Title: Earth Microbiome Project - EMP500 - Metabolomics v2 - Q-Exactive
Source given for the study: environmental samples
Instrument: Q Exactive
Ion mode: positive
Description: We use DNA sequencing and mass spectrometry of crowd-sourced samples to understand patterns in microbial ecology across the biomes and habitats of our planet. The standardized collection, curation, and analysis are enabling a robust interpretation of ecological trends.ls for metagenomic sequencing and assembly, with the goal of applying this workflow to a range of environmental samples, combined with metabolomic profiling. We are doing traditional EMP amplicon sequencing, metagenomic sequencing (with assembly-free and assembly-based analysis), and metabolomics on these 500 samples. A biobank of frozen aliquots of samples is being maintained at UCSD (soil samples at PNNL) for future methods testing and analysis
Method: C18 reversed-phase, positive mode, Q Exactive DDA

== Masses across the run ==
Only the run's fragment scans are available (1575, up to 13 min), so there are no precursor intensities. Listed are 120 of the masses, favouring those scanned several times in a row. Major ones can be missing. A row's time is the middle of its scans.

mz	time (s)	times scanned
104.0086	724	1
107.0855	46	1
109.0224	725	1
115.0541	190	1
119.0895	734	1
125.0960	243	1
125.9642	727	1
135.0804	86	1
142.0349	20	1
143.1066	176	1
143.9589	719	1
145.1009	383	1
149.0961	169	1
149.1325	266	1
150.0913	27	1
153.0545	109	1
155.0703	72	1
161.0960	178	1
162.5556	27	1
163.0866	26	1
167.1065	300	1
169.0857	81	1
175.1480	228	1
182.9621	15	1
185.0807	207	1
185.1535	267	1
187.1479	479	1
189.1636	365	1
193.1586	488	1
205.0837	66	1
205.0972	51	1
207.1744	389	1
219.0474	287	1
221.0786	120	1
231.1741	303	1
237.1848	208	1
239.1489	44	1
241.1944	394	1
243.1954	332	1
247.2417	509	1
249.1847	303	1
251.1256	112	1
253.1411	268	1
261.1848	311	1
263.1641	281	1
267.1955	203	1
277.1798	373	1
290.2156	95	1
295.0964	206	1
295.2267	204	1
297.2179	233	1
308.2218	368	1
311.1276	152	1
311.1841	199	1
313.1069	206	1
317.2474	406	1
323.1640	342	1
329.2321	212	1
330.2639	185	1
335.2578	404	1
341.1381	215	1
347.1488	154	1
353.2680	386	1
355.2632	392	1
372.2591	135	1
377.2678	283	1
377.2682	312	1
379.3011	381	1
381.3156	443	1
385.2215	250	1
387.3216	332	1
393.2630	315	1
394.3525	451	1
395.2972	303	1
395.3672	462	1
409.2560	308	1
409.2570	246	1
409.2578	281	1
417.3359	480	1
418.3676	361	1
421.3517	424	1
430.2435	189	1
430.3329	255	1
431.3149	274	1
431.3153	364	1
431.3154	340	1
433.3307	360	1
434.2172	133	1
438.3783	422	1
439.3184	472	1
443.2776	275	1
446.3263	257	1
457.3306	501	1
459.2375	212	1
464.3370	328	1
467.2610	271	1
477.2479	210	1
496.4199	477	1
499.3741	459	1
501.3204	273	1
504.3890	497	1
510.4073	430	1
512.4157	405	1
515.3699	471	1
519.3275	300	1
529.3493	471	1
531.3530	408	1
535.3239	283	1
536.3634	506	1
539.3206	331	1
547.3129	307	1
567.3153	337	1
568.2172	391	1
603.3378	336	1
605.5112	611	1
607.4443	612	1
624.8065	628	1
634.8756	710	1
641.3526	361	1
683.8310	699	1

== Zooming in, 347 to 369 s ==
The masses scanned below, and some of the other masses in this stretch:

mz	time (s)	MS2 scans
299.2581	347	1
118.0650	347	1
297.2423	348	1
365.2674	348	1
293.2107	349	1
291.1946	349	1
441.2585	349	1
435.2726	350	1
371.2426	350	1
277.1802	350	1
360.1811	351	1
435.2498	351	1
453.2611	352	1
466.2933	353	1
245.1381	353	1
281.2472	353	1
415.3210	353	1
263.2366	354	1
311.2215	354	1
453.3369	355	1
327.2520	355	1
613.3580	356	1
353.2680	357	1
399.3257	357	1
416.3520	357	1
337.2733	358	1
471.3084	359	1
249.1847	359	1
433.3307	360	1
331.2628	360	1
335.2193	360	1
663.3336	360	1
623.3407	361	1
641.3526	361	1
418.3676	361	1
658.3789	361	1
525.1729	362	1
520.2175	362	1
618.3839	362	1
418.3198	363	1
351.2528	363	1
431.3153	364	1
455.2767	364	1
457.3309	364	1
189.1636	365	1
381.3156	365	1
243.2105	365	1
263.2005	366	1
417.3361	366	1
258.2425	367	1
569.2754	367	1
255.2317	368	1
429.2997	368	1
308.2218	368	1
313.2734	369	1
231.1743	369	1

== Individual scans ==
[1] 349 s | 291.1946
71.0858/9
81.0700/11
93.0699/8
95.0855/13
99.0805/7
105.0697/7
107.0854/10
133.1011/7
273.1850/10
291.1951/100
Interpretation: Level 3: related to FA 18:4, with +O -H2 (+13.9793 Da). Ion C18H27O3+, neutral C18H26O3. Most simply CH2 oxidized to a carbonyl, position undetermined. The link is tentative.
Peak formulas, by exact mass:
- 71.0858 C5H11+
- 81.0700 C6H9+
- 93.0699 C7H9+ (loss of C11H18O3)
- 95.0855 C7H11+ (loss of C11H16O3)
- 99.0805 C6H11O+ (loss of C12H16O2)
- 105.0697 C8H9+ (loss of C10H18O3)
- 107.0854 C8H11+ (loss of C10H16O3)
- 273.1850 C18H25O2+ (loss of H2O)
- 291.1951 C18H27O3+ (precursor)

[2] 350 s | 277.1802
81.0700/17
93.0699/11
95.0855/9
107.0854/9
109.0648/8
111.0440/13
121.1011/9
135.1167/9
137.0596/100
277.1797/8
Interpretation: Composition C17H25O3+; not identified further. Confidence 1.00.
Peak formulas, by exact mass:
- 81.0700 C6H9+ (loss of C11H16O3)
- 93.0699 C7H9+ (loss of C10H16O3)
- 95.0855 C7H11+ (loss of C10H14O3)
- 107.0854 C8H11+ (loss of C9H14O3)
- 109.0648 C7H9O+ (loss of C10H16O2)
- 111.0440 C6H7O2+ (loss of C11H18O)
- 135.1167 C10H15+ (loss of C7H10O3)
- 137.0596 C8H9O2+ (loss of C9H16O)
- 277.1797 C17H25O3+ (precursor)

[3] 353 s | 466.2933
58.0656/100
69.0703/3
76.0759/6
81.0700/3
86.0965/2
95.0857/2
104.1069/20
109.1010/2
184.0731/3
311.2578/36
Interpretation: C22H45NO7P+; most likely C22H44NO7P as [M+H]+. No structure assigned. Confidence 0.96. Class: Glycerophospholipids.
Peak formulas, by exact mass:
- 58.0656 C3H8N+
- 76.0759 C3H10NO+
- 104.1069 C5H14NO+
- 311.2578 C19H35O3+ (loss of C3H10NO4P)
Structure candidates for C22H44NO7P [M+H]+, most likely first:
- CCCCCCC=CCCCCCCCC(=O)OCC(O)COP(=O)(O)OCCNC (in silico) 21%
- something else 79%

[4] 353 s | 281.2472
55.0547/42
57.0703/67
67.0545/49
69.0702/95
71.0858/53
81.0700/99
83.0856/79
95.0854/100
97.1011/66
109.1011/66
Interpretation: Composition C18H33O2+; not identified further. Confidence 1.00. Class: Fatty Acyls.
Peak formulas, by exact mass:
- 55.0547 C4H7+
- 57.0703 C4H9+
- 67.0545 C5H7+
- 69.0702 C5H9+
- 71.0858 C5H11+
- 81.0700 C6H9+
- 83.0856 C6H11+ (loss of C12H22O2)
- 95.0854 C7H11+ (loss of C11H22O2)
- 97.1011 C7H13+ (loss of C11H20O2)
- 109.1011 C8H13+ (loss of C10H20O2)

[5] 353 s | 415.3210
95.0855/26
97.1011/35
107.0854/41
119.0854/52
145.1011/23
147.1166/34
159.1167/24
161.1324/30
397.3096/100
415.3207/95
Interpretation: Composition C27H43O3+; not identified further. Confidence 1.00.
Peak formulas, by exact mass:
- 95.0855 C7H11+
- 97.1011 C7H13+
- 107.0854 C8H11+
- 119.0854 C9H11+
- 147.1166 C11H15+
- 159.1167 C12H15+
- 161.1324 C12H17+
- 397.3096 C27H41O2+ (loss of H2O)
- 415.3207 C27H43O3+ (precursor)

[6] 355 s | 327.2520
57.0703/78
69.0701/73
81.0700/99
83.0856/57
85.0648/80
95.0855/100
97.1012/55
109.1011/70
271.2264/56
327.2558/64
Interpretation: By mass alone: 109.1011 C8H13+, 97.1012 C7H13+, 95.0855 C7H11+, 85.0648 C5H9O+, 83.0856 C6H11+, 81.0700 C6H9+, 69.0701 C5H9+. Tentative formulas, best first: C19H35O4+, score 0.44. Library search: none.

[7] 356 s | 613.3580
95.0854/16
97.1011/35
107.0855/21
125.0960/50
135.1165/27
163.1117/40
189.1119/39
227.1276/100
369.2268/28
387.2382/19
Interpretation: Composition C32H53O11+; not identified further. Confidence 0.96.
Peak formulas, by exact mass:
- 95.0854 C7H11+
- 97.1011 C7H13+
- 107.0855 C8H11+
- 125.0960 C8H13O+
- 135.1165 C10H15+
- 163.1117 C11H15O+
- 189.1119 C9H17O4+
- 227.1276 C12H19O4+
- 369.2268 C20H33O6+
- 387.2382 C20H35O7+

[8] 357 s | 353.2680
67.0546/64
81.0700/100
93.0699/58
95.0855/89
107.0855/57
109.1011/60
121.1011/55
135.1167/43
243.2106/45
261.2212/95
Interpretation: Tentatively the lipid MG 18:3 (C21H36O4, [M+H]+). Confidence 0.57.
Peak formulas, by exact mass:
- 67.0546 C5H7+
- 81.0700 C6H9+
- 93.0699 C7H9+
- 95.0855 C7H11+
- 107.0855 C8H11+
- 109.1011 C8H13+
- 135.1167 C10H15+
- 243.2106 C18H27+
- 261.2212 C18H29O+ (loss of C3H8O3)

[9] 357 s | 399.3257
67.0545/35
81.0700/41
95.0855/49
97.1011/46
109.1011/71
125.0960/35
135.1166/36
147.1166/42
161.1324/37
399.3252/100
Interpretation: Composition C27H43O2+; not identified further. Confidence 1.00. Class: Steroids and steroid derivatives.
Peak formulas, by exact mass:
- 67.0545 C5H7+
- 81.0700 C6H9+
- 95.0855 C7H11+
- 97.1011 C7H13+
- 109.1011 C8H13+
- 125.0960 C8H13O+
- 135.1166 C10H15+
- 147.1166 C11H15+
- 161.1324 C12H17+
- 399.3252 C27H43O2+ (precursor)

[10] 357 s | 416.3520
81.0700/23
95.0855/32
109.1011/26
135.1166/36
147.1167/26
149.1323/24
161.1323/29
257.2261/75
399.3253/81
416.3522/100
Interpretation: Composition C27H46NO2+; not identified further. Confidence 0.99. Class: Steroids and steroid derivatives.
Peak formulas, by exact mass:
- 81.0700 C6H9+
- 95.0855 C7H11+
- 109.1011 C8H13+
- 135.1166 C10H15+
- 147.1167 C11H15+
- 149.1323 C11H17+
- 161.1323 C12H17+
- 257.2261 C19H29+ (loss of C8H17NO2)
- 399.3253 C27H43O2+ (loss of NH3)
- 416.3522 C27H46NO2+ (precursor)

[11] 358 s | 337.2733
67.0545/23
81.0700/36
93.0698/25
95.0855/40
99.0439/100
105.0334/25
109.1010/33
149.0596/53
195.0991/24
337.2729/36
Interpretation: Ion formula probably C21H37O3+. Confidence 0.90.
Peak formulas, by exact mass:
- 67.0545 C5H7+
- 81.0700 C6H9+
- 93.0698 C7H9+
- 95.0855 C7H11+
- 99.0439 C5H7O2+
- 105.0334 C7H5O+
- 109.1010 C8H13+
- 149.0596 C9H9O2+
- 337.2729 C21H37O3+ (precursor)

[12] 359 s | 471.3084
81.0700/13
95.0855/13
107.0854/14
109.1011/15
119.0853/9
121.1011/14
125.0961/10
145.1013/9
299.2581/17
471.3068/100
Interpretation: Ion formula probably C27H44NaO5+. Another ion of the same compound would help confirm this. Confidence 0.72.
Peak formulas, by exact mass:
- 81.0700 C6H9+
- 95.0855 C7H11+
- 107.0854 C8H11+
- 109.1011 C8H13+
- 119.0853 C9H11+
- 125.0961 C8H13O+
- 299.2581 C18H35O3+ (loss of C9H9NaO2)
- 471.3068 C27H44NaO5+ (precursor)

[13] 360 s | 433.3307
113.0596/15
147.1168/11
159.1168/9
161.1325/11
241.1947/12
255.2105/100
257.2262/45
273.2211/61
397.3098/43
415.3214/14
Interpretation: C27H45O4+; most likely C27H44O4 as [M+H]+. No structure assigned. Confidence 0.92.
Peak formulas, by exact mass:
- 113.0596 C6H9O2+
- 147.1168 C11H15+
- 159.1168 C12H15+
- 161.1325 C12H17+
- 241.1947 C18H25+ (loss of C9H20O4)
- 255.2105 C19H27+ (loss of C8H18O4)
- 257.2262 C19H29+ (loss of C8H16O4)
- 273.2211 C19H29O+ (loss of C8H16O3)
- 397.3098 C27H41O2+ (loss of 2 H2O)
- 415.3214 C27H43O3+ (loss of H2O)

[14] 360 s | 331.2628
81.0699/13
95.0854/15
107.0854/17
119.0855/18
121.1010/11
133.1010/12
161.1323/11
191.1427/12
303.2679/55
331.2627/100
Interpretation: Composition C22H35O2+; not identified further. Confidence 1.00.
Peak formulas, by exact mass:
- 81.0699 C6H9+
- 95.0854 C7H11+
- 107.0854 C8H11+
- 119.0855 C9H11+
- 161.1323 C12H17+ (loss of C10H18O2)
- 191.1427 C13H19O+ (loss of C9H16O)
- 303.2679 C21H35O+ (loss of CO)
- 331.2627 C22H35O2+ (precursor)

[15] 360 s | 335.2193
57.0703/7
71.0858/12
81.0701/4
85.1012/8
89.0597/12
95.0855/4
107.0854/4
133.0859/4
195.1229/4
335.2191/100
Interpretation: Composition C18H32NaO4+; not identified further. Another ion of the same compound would help confirm this. Confidence 0.96.
Peak formulas, by exact mass:
- 57.0703 C4H9+
- 71.0858 C5H11+
- 81.0701 C6H9+
- 85.1012 C6H13+
- 95.0855 C7H11+
- 107.0854 C8H11+
- 335.2191 C18H32NaO4+ (precursor)

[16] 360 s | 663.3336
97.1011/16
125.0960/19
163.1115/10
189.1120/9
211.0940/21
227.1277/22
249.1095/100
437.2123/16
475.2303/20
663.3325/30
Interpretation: Ion formula probably C33H52NaO12+. Another ion of the same compound would help confirm this. Confidence 0.66.
Peak formulas, by exact mass:
- 97.1011 C7H13+
- 125.0960 C8H13O+
- 163.1115 C11H15O+
- 189.1120 C9H17O4+
- 211.0940 C9H16NaO4+
- 227.1277 C12H19O4+
- 249.1095 C12H18NaO4+
- 475.2303 C24H36NaO8+ (loss of C9H16O4)
- 663.3325 C33H52NaO12+ (precursor)

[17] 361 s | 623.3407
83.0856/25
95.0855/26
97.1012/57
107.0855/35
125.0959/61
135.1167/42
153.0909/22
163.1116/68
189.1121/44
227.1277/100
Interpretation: C31H52NaO11+; most likely C31H52O11 as [M+Na]+. No structure assigned. A better scan would help confirm this. Confidence 0.76.
Peak formulas, by exact mass:
- 83.0856 C6H11+
- 95.0855 C7H11+
- 97.1012 C7H13+
- 107.0855 C8H11+
- 125.0959 C8H13O+
- 135.1167 C10H15+
- 153.0909 C9H13O2+
- 163.1116 C11H15O+
- 189.1121 C9H17O4+
- 227.1277 C12H19O4+

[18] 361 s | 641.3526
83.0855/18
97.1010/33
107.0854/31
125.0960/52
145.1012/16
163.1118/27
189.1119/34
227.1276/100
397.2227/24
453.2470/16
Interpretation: C33H53O12+; most likely C33H52O12 as [M+H]+. No structure assigned. Confidence 0.84.
Peak formulas, by exact mass:
- 83.0855 C6H11+
- 97.1010 C7H13+
- 107.0854 C8H11+
- 125.0960 C8H13O+
- 163.1118 C11H15O+
- 189.1119 C9H17O4+
- 227.1276 C12H19O4+
- 397.2227 C21H33O7+
- 453.2470 C24H37O8+ (loss of C9H16O4)

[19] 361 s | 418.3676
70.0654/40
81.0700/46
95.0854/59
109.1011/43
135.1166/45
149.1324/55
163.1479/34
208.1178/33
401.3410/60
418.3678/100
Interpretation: Composition C27H48NO2+; not identified further. Confidence 1.00. Class: Steroids and steroid derivatives.
Peak formulas, by exact mass:
- 70.0654 C4H8N+
- 81.0700 C6H9+
- 95.0854 C7H11+
- 109.1011 C8H13+
- 135.1166 C10H15+
- 149.1324 C11H17+
- 163.1479 C12H19+
- 401.3410 C27H45O2+ (loss of NH3)
- 418.3678 C27H48NO2+ (precursor)

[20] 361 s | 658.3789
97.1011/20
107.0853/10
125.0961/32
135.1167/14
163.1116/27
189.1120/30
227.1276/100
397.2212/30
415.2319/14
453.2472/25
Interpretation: Elutes with scan 18, and the two masses fit one molecule, C33H52O12, as [M+H]+ there and [M+NH4]+ here. So this ion is probably C33H56NO12+.
Peak formulas, by exact mass:
- 97.1011 C7H13+
- 107.0853 C8H11+
- 125.0961 C8H13O+
- 135.1167 C10H15+
- 163.1116 C11H15O+
- 189.1120 C9H17O4+
- 227.1276 C12H19O4+
- 397.2212 C21H33O7+
- 415.2319 C21H35O8+
- 453.2472 C24H37O8+

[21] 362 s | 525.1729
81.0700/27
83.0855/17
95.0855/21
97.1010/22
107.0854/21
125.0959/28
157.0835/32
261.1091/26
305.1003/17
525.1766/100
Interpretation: By mass alone: 125.0959 C8H13O+, 107.0854 C8H11+, 97.1010 C7H13+, 95.0855 C7H11+, 83.0855 C6H11+, 81.0700 C6H9+. Tentative formulas, best first: C26H30NaO10+, score 0.40. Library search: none.

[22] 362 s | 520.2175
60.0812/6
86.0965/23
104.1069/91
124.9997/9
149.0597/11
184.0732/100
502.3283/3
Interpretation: Level 4: C26H34NO10+.
Peak formulas, by exact mass:
- 149.0597 C9H9O2+

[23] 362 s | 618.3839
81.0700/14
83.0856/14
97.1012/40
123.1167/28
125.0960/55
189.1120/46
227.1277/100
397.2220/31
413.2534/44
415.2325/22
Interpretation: Appears at about the same time as scan 17, and together they fit one molecule, C31H52O11, as [M+Na]+ there and [M+NH4]+ here. So this ion is probably C31H56NO11+.
Peak formulas, by exact mass:
- 81.0700 C6H9+
- 83.0856 C6H11+
- 97.1012 C7H13+
- 123.1167 C9H15+
- 125.0960 C8H13O+
- 189.1120 C9H17O4+
- 227.1277 C12H19O4+
- 397.2220 C21H33O7+
- 413.2534 C22H37O7+
- 415.2325 C21H35O8+

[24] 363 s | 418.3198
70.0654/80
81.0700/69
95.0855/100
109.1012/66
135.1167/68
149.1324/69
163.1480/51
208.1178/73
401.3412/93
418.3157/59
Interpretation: By mass alone: 163.1480 C12H19+, 149.1324 C11H17+, 135.1167 C10H15+, 109.1012 C8H13+, 95.0855 C7H11+, 81.0700 C6H9+, 70.0654 C4H8N+. Commonly read as 70.0654 (proline immonium), though other structures fit. No formula scored well. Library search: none.

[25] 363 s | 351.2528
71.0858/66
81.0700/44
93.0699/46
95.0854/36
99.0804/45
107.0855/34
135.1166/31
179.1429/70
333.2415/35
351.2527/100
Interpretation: Composition C21H35O4+; not identified further. Confidence 1.00.
Peak formulas, by exact mass:
- 71.0858 C5H11+
- 81.0700 C6H9+
- 93.0699 C7H9+
- 95.0854 C7H11+
- 99.0804 C6H11O+
- 107.0855 C8H11+
- 135.1166 C10H15+
- 179.1429 C12H19O+ (loss of C9H16O3)
- 333.2415 C21H33O3+ (loss of H2O)
- 351.2527 C21H35O4+ (precursor)

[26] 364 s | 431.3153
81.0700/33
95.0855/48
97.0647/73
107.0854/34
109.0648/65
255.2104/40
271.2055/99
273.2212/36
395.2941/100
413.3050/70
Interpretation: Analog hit: Deoxycholic acid | CC(CCC(=O)O)C1CCC2C3CCC4CC(O)CCC4(C)C3CC(O)C12C | [M+H-H2O]+ | delta +56.0262 | +C3H4O. Ion formula C27H43O4+. The formula is firmer than the structure.
Peak formulas, by exact mass:
- 81.0700 C6H9+
- 95.0855 C7H11+
- 107.0854 C8H11+
- 271.2055 C19H27O+ (loss of C8H16O3)
- 395.2941 C27H39O2+ (loss of 2 H2O)
- 413.3050 C27H41O3+ (loss of H2O)

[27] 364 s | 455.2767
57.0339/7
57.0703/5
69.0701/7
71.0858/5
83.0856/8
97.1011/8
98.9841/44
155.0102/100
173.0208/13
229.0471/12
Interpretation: Tentatively the lipid LPG O-15:1 (C21H43O8P, [M+H]+). Confidence 0.51.
Peak formulas, by exact mass:
- 57.0339 C3H5O+
- 57.0703 C4H9+
- 69.0701 C5H9+
- 71.0858 C5H11+
- 83.0856 C6H11+
- 97.1011 C7H13+
- 98.9841 H4O4P+
- 155.0102 C3H8O5P+
- 173.0208 C3H10O6P+
- 229.0471 C6H14O7P+

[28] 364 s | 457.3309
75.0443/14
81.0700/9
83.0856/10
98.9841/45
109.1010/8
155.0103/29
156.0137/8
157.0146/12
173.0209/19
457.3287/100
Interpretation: C29H45O4+; most likely C29H44O4 as [M+H]+. No structure assigned. A better scan would help confirm this. Confidence 0.77.
Peak formulas, by exact mass:
- 75.0443 C3H7O2+
- 81.0700 C6H9+
- 83.0856 C6H11+
- 109.1010 C8H13+
- 457.3287 C29H45O4+ (precursor)

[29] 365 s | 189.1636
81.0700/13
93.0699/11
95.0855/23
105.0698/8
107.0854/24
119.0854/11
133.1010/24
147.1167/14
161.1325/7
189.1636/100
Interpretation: Composition C14H21+; not identified further. Confidence 1.00.
Peak formulas, by exact mass:
- 81.0700 C6H9+ (loss of C8H12)
- 93.0699 C7H9+ (loss of C7H12)
- 95.0855 C7H11+ (loss of C7H10)
- 105.0698 C8H9+ (loss of C6H12)
- 107.0854 C8H11+ (loss of C6H10)
- 119.0854 C9H11+ (loss of C5H10)
- 147.1167 C11H15+ (loss of C3H6)
- 161.1325 C12H17+ (loss of C2H4)
- 189.1636 C14H21+ (precursor)

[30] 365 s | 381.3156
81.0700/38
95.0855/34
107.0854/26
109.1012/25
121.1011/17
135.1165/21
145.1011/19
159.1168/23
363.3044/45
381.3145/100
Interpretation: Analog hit: 22R-hydroxycholesterol (LMST01010086) | CC(C)CCC(O)C(C)C1CCC2C3CC=C4CC(O)CCC4(C)C3CCC12C | [M+H-H2O]+ | delta -4.0313 | -H4. Ion formula C27H41O+. The link is tentative.
Peak formulas, by exact mass:
- 81.0700 C6H9+
- 95.0855 C7H11+
- 107.0854 C8H11+
- 109.1012 C8H13+
- 135.1165 C10H15+
- 159.1168 C12H15+
- 363.3044 C27H39+ (loss of H2O)
- 381.3145 C27H41O+ (precursor)

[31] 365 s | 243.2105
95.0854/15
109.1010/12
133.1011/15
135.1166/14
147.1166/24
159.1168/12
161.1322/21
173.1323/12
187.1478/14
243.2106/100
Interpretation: Composition C18H27+; not identified further. Confidence 1.00.
Peak formulas, by exact mass:
- 95.0854 C7H11+ (loss of C11H16)
- 109.1010 C8H13+ (loss of C10H14)
- 135.1166 C10H15+ (loss of C8H12)
- 147.1166 C11H15+ (loss of C7H12)
- 159.1168 C12H15+ (loss of C6H12)
- 161.1322 C12H17+ (loss of C6H10)
- 173.1323 C13H17+ (loss of C5H10)
- 187.1478 C14H19+ (loss of C4H8)
- 243.2106 C18H27+ (precursor)

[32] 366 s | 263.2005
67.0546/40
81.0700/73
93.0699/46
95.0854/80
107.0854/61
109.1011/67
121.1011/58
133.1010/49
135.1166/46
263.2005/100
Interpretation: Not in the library, but it fragments like b-Caryophyllene oxide (C=C1CCC2OC2(C)CCC2C1CC2(C)C) offset by +42.0106 = +C2H2O. That gives C17H26O2 ([M+H]+). Probably an acetyl group added; the site is not known. The scaffold is a hypothesis.
Peak formulas, by exact mass:
- 67.0546 C5H7+ (loss of C12H20O2)
- 81.0700 C6H9+ (loss of C11H18O2)
- 93.0699 C7H9+ (loss of C10H18O2)
- 95.0854 C7H11+ (loss of C10H16O2)
- 107.0854 C8H11+ (loss of C9H16O2)
- 109.1011 C8H13+ (loss of C9H14O2)
- 135.1166 C10H15+ (loss of C7H12O2)
- 263.2005 C17H27O2+ (precursor)

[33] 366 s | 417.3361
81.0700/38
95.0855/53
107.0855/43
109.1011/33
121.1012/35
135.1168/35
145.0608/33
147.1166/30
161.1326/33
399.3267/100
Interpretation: Composition C27H45O3+; not identified further. Confidence 1.00.
Peak formulas, by exact mass:
- 81.0700 C6H9+
- 95.0855 C7H11+
- 107.0855 C8H11+
- 109.1011 C8H13+
- 135.1168 C10H15+
- 147.1166 C11H15+
- 161.1326 C12H17+
- 399.3267 C27H43O2+ (loss of H2O)

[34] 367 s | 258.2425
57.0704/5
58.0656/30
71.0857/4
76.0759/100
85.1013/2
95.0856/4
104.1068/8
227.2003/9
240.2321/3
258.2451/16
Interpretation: C15H32NO2+; most likely C15H31NO2 as [M+H]+. No structure assigned. Confidence 0.98. Class: Fatty Acyls.
Peak formulas, by exact mass:
- 57.0704 C4H9+
- 58.0656 C3H8N+
- 71.0857 C5H11+ (loss of C10H21NO2)
- 76.0759 C3H10NO+ (loss of C12H22O)
- 104.1068 C5H14NO+ (loss of C10H18O)
- 227.2003 C14H27O2+ (loss of CH5N)
- 258.2451 C15H32NO2+ (precursor)

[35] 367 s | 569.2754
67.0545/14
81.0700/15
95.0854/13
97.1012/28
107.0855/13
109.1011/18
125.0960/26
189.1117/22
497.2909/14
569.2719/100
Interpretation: By mass alone: 125.0960 C8H13O+, 109.1011 C8H13+, 107.0855 C8H11+, 97.1012 C7H13+, 95.0854 C7H11+, 81.0700 C6H9+, 67.0545 C5H7+. Tentative formulas, best first: C32H41O9+, score 0.26. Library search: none.

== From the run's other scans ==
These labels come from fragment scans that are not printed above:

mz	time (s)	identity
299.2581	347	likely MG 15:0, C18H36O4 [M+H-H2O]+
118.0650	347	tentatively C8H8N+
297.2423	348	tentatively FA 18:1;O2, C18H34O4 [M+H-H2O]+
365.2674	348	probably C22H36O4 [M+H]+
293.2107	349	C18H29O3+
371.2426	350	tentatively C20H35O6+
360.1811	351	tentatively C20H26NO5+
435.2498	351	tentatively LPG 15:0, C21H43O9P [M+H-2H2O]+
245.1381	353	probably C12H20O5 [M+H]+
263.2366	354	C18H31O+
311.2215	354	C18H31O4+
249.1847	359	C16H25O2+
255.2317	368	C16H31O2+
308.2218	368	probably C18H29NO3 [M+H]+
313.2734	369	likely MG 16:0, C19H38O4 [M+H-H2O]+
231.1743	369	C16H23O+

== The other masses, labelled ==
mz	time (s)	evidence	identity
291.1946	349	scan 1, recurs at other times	C18H27O3+ (perhaps background, or a peak's tail)
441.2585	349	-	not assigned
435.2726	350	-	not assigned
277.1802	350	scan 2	C17H25O3+
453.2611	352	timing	probably [M+H-H2O]+ of the molecule that gives 435.2498 (tentatively LPG 15:0)
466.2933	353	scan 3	probably C22H44NO7P [M+H]+
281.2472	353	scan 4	C18H33O2+
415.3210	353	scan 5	C27H43O3+
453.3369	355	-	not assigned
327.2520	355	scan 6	not assigned
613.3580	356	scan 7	C32H53O11+
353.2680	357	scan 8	tentatively MG 18:3, C21H36O4 [M+H]+
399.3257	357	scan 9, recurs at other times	C27H43O2+ (perhaps background, or a peak's tail)
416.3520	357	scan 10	C27H46NO2+
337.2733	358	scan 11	tentatively C21H37O3+
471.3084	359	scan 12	tentatively C27H44NaO5+
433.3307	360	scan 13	probably C27H44O4 [M+H]+
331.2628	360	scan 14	C22H35O2+
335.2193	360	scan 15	probably C18H32NaO4+
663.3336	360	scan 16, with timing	probably [M+Na]+ of the molecule that gives 641.3526 (C33H52O12)
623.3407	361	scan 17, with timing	probably C31H52O11 [M+Na]+, though it may just be [M+H-H2O]+ of the molecule that gives 641.3526 (C33H52O12)
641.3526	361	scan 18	probably C33H52O12 [M+H]+
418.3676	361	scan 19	C27H48NO2+
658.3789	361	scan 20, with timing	probably [M+NH4]+ of the molecule that gives 641.3526 (C33H52O12)
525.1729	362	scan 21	not assigned
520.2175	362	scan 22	C26H34NO10+
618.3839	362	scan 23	tentatively C31H56NO11+
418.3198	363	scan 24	not assigned
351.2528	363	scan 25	C21H35O4+
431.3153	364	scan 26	C27H43O4+
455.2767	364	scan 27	tentatively LPG O-15:1, C21H43O8P [M+H]+
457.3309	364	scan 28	probably C29H44O4 [M+H]+
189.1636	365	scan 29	C14H21+
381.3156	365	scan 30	C27H41O+
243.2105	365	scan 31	C18H27+
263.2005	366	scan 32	probably C17H26O2 [M+H]+
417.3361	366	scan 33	C27H45O3+
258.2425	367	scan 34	probably C15H31NO2 [M+H]+
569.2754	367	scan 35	not assigned
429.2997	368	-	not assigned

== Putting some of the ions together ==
- At 351 s, 2 masses probably come from one molecule, tentatively LPG 15:0 (C21H43O9P): 435.2498 [M+H-2H2O]+ and 453.2611 [M+H-H2O]+.
- At 361 s, 3 masses probably come from one molecule, C33H52O12: 641.3526 [M+H]+, 663.3336 [M+Na]+ and 658.3789 [M+NH4]+.